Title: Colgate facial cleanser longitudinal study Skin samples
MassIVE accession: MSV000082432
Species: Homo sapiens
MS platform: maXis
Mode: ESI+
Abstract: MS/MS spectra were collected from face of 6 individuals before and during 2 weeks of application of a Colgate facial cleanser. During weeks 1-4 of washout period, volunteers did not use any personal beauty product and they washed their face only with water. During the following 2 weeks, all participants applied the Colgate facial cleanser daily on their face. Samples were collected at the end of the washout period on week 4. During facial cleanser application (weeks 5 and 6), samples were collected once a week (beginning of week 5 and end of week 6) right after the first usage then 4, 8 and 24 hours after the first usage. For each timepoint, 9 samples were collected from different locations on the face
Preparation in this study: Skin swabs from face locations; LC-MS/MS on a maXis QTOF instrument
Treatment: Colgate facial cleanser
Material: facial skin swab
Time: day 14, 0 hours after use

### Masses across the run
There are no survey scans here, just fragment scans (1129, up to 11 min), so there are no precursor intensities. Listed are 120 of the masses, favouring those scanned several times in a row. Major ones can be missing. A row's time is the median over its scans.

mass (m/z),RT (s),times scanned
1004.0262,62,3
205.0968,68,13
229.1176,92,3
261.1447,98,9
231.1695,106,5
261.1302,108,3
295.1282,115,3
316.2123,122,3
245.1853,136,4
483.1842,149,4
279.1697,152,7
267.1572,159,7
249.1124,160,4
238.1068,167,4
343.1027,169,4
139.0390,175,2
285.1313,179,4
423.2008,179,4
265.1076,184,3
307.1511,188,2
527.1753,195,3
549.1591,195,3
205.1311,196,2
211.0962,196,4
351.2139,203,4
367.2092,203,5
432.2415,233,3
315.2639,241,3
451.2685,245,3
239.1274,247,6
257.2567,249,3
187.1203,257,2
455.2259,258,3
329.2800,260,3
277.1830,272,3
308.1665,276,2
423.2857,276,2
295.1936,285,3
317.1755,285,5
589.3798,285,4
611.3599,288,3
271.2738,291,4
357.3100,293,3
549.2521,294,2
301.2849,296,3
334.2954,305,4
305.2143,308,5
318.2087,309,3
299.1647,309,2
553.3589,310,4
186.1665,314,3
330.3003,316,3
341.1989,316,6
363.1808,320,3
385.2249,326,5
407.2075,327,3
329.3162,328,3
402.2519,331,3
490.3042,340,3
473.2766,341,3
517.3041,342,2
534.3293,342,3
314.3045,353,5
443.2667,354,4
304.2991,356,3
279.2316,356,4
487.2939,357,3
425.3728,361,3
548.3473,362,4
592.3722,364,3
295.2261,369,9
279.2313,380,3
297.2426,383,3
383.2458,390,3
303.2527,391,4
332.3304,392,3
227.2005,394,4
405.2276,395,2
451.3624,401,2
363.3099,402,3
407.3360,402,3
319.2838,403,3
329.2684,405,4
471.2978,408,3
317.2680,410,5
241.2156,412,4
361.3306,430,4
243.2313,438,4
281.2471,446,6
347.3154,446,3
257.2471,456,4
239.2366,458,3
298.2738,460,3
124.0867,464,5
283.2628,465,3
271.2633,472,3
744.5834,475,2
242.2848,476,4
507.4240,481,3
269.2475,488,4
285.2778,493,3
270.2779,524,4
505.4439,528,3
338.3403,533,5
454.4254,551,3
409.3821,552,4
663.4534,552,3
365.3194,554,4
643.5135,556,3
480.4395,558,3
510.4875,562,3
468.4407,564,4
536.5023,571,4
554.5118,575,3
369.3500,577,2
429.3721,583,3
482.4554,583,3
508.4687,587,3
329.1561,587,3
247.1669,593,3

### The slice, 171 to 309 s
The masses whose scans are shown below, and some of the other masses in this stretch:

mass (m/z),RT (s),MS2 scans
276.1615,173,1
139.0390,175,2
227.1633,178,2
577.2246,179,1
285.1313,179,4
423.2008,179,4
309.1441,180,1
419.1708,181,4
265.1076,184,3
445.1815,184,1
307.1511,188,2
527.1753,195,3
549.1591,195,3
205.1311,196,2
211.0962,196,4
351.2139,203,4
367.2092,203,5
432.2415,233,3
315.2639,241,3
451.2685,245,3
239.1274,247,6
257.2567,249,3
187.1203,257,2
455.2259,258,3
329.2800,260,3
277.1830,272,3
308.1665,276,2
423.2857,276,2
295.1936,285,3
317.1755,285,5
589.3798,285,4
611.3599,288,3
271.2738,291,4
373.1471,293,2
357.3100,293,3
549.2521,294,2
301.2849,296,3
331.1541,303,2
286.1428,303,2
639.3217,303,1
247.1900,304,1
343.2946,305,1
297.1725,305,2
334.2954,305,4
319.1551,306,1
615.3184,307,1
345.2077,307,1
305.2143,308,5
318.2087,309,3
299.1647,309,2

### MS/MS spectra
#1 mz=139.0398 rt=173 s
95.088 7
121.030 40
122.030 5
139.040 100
Tentative composition C7H7O3+. A better scan would help confirm this.

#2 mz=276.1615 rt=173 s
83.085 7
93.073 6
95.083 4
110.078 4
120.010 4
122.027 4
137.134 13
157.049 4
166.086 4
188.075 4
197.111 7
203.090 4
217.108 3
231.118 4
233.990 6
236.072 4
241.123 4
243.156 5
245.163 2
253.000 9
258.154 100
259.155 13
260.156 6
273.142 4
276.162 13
Small ions: 83.085 C6H11+. Ranked ion formulas (unconfirmed): C13H26NO3S+ 0.24.

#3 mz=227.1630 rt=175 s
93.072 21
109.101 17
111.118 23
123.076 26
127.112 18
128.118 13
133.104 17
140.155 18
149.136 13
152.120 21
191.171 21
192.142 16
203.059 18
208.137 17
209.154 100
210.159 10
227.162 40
Tentative composition C13H23O3+. Estimated probability 0.81.
Peaks:
  m/z 227.162 C13H23O3+ precursor
  m/z 209.154 C13H21O2+ loss of H2O
  m/z 127.112 C8H15O+ loss of C5H8O2
  m/z 109.101 C8H13+ loss of C5H10O3

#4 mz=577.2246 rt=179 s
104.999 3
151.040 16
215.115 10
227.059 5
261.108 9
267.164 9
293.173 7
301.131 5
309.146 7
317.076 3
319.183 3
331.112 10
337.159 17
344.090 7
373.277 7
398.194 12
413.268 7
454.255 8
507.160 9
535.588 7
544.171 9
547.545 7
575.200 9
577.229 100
Tentative composition C27H38NaO12+. A better scan would help confirm this. Estimated probability 0.79.
Peaks:
  m/z 577.229 C27H38NaO12+ precursor
  m/z 337.159 C16H26NaO6+
  m/z 261.108 C13H18NaO4+
  m/z 151.040 C8H7O3+
Possible structures for C27H38O12 [M+Na]+ (probability):
  Ssioriside, COc1cc(CC(CO)C(COC2OCC(O)C(O)C2O)Cc2cc(OC)c(O)c(OC)c2)cc(OC)c1O, p=0.27
  other, p=0.73

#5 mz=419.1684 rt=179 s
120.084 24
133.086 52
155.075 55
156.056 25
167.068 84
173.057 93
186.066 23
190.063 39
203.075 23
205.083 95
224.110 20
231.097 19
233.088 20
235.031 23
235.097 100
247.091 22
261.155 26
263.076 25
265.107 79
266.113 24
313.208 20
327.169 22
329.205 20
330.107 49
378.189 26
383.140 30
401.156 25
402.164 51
Tentatively syringaresinol, COc1cc(C2OCC3C(c4cc(OC)c(O)c(OC)c4)OCC23)cc(OC)c1O (C22H26O8, [M+H]+). Much of the strong signal is not assigned to this ion.

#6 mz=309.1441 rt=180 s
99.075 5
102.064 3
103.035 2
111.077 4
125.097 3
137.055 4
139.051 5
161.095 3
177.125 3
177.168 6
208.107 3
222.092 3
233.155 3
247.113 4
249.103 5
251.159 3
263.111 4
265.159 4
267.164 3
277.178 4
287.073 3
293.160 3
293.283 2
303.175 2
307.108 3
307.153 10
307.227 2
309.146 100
Tentative composition C15H21N2O5+. A better scan would help confirm this.

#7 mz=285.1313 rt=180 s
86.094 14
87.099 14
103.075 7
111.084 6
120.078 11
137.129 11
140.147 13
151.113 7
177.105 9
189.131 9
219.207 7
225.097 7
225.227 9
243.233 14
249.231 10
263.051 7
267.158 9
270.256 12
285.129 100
Ion formula C12H22NaO6+; adduct and structure open. Another ion of the same compound would help confirm this.

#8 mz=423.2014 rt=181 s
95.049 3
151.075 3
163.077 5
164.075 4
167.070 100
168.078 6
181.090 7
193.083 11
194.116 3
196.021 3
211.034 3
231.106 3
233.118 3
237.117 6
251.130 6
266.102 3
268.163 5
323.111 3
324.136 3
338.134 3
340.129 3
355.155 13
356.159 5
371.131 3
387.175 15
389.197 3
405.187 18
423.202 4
Tentatively 5,5'-Dimethoxysecoisolariciresinol, COc1cc(CC(CO)C(CO)Cc2cc(OC)c(O)c(OC)c2)cc(OC)c1O (C22H30O8, [M+H]+). Estimated probability 0.53. Class: Dibenzylbutane lignans.
Peaks:
  m/z 423.202 C22H31O8+ precursor
  m/z 405.187 C22H29O7+ loss of H2O
  m/z 355.155 C21H23O5+
  m/z 167.070 C9H11O3+
Possible structures for C22H30O8 [M+H]+ (probability):
  5,5'-Dimethoxysecoisolariciresinol, COc1cc(CC(CO)C(CO)Cc2cc(OC)c(O)c(OC)c2)cc(OC)c1O, p=0.53
  other, p=0.47

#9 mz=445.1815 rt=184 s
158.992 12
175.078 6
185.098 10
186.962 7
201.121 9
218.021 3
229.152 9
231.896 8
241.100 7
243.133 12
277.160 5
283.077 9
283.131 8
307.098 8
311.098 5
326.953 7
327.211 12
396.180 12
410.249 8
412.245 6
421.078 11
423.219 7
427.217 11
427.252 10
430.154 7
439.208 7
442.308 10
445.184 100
Comes out with scan 8, and the two masses fit one molecule, C22H30O8, as [M+H]+ there and [M+Na]+ here. So this ion is probably C22H30NaO8+.

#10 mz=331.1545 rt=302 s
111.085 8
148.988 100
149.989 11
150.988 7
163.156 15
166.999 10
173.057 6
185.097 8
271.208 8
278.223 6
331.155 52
Tentatively 2-dodecanoyloxyethanesulfonic acid, CCCCCCCCCCCC(=O)OCCS(=O)(=O)O or a related isomer (C14H28O5S, [M+Na]+). Estimated probability 0.57.
Peaks:
  m/z 331.155 C14H28NaO5S+ precursor
  m/z 185.097 C8H18NaOS+ loss of C6H10O4
  m/z 166.999 C4H7O5S+ loss of C10H21Na
  m/z 148.988 C2H6NaO4S+ loss of C12H22O

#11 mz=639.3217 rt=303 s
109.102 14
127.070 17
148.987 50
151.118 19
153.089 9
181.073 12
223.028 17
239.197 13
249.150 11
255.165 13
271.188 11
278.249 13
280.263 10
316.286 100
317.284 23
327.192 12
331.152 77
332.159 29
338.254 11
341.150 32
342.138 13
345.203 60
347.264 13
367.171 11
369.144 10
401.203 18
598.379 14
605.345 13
Elutes with scan 10, and together they fit one molecule, C14H28O5S, as [M+Na]+ there and [2M+Na]+ here. The ion is then C28H56NaO10S2+.
Peaks:
  m/z 401.203 C17H37O6S2+
  m/z 347.264 C19H39O3S+
  m/z 249.150 C12H25O3S+
  m/z 239.197 C13H28NaO2+
  m/z 223.028 C7H11O6S+
  m/z 153.089 C7H14NaO2+
  m/z 148.987 C2H6NaO4S+
  m/z 109.102 C8H13+

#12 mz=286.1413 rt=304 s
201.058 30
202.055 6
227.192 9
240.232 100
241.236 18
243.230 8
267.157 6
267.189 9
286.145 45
Ion formula C17H20NO3+; adduct and structure open. A better scan would help confirm this.

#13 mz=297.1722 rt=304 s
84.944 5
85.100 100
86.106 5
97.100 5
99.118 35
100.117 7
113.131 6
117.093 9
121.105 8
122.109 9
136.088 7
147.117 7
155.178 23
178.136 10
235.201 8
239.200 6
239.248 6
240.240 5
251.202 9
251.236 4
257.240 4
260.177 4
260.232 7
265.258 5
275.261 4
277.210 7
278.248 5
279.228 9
Small ions: 155.178 C11H23+, 147.117 C11H15+, 99.118 C7H15+, 85.100 C6H13+. Ranked ion formulas (unconfirmed): C16H26ClN2O+ 0.20.

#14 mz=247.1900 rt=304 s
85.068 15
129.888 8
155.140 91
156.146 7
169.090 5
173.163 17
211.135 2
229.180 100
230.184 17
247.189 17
Ion formula C13H27O4+; adduct and structure open. A better scan would help confirm this. Much of the strong signal is not assigned to this ion.

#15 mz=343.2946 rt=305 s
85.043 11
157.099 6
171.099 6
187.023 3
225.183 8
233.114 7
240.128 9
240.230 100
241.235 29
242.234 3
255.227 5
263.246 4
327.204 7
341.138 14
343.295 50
Ion formula C19H39N2O3+; adduct and structure open. A better scan would help confirm this. Estimated probability 0.97.
Peaks:
  m/z 343.295 C19H39N2O3+ precursor
  m/z 263.246 C17H31N2+
  m/z 240.230 C15H30NO+ loss of C4H9NO2
  m/z 225.183 C14H25O2+ loss of C5H14N2O

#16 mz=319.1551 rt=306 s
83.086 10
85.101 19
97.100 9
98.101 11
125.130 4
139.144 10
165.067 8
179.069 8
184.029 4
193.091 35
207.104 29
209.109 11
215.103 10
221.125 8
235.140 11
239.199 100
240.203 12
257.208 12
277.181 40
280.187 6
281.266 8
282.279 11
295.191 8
Losses from the precursor: SO3 to 239.199. Small ions: 97.100 C7H13+, 85.101 C6H13+, 83.086 C6H11+.

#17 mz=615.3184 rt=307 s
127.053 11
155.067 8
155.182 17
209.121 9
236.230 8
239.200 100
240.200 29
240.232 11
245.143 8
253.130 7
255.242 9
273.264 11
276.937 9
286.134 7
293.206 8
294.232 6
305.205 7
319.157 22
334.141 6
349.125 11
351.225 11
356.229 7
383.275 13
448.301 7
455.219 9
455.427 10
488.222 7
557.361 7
Tentative composition C26H56NaO10S2+. A better scan would help confirm this. Estimated probability 0.77.
Peaks:
  m/z 253.130 C11H25O2S2+
  m/z 209.121 C9H21O3S+
  m/z 127.053 C10H7+

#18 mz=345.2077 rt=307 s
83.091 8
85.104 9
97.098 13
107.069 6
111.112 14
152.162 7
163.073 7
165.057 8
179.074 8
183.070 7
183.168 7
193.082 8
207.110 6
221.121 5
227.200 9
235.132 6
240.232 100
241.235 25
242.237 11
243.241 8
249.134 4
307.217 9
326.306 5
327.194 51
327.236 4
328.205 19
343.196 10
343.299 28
Tentative composition C21H29O4+. A better scan would help confirm this. Much of the strong signal is not assigned to this ion.

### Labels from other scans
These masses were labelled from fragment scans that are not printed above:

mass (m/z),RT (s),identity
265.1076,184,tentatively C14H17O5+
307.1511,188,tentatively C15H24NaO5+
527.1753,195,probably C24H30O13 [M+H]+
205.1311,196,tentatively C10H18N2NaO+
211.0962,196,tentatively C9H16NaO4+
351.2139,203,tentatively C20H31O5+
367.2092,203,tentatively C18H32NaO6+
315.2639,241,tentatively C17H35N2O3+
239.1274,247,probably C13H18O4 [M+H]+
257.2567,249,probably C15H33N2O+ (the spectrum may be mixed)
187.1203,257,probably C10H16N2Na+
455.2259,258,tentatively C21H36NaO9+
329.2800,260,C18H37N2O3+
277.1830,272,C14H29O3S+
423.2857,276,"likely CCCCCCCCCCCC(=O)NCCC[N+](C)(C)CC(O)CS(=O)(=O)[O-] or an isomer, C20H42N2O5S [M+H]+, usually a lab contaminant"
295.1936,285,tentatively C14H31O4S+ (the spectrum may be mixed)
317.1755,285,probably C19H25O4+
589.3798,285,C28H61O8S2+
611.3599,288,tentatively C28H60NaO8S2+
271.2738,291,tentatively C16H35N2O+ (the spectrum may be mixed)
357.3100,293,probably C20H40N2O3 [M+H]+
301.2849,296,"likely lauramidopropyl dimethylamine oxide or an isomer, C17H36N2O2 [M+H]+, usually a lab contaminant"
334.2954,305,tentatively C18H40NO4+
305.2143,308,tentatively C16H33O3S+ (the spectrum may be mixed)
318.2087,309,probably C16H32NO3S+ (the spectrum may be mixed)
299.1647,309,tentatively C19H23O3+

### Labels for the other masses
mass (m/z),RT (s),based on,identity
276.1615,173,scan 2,unknown
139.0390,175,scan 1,tentatively C7H7O3+
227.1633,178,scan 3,tentatively C13H23O3+
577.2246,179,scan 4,tentatively C27H38NaO12+
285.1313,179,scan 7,probably C12H22NaO6+
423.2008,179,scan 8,"tentatively 5,5'-Dimethoxysecoisolariciresinol, C22H30O8 [M+H]+"
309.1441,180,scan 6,tentatively C15H21N2O5+
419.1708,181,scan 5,"tentatively syringaresinol, C22H26O8 [M+H]+ (the spectrum may be mixed)"
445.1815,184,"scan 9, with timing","probably [M+Na]+ of the molecule that gives 423.2008 (tentatively 5,5'-Dimethoxysecoisolariciresinol)"
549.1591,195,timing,probably [M+Na]+ of the molecule that gives 527.1753 (C24H30O13)
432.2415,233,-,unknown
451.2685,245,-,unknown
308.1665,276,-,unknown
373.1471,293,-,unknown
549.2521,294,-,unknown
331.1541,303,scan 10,"tentatively 2-dodecanoyloxyethanesulfonic acid or an isomer, C14H28O5S [M+Na]+, usually a lab contaminant"
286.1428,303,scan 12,probably C17H20NO3+
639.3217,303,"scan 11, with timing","probably [2M+Na]+ of the molecule that gives 331.1541 (tentatively 2-dodecanoyloxyethanesulfonic acid or an isomer), usually a lab contaminant"
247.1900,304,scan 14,probably C13H27O4+ (the spectrum may be mixed)
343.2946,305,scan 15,probably C19H39N2O3+
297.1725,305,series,"probably an ethoxylated polymer, one of a series 44.026 Da apart in neutral mass"
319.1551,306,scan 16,unknown
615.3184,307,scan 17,tentatively C26H56NaO10S2+
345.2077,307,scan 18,tentatively C21H29O4+ (the spectrum may be mixed)

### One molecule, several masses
- At 179 s, 2 masses probably come from one molecule, tentatively 5,5'-Dimethoxysecoisolariciresinol (C22H30O8): 423.2008 [M+H]+ and 445.1815 [M+Na]+.
- At 195 s, 2 masses probably come from one molecule, C24H30O13: 527.1753 [M+H]+ and 549.1591 [M+Na]+.
- At 303 s, 2 masses probably come from one molecule, tentatively 2-dodecanoyloxyethanesulfonic acid or an isomer (C14H28O5S), usually a lab contaminant: 331.1541 [M+Na]+ and 639.3217 [2M+Na]+.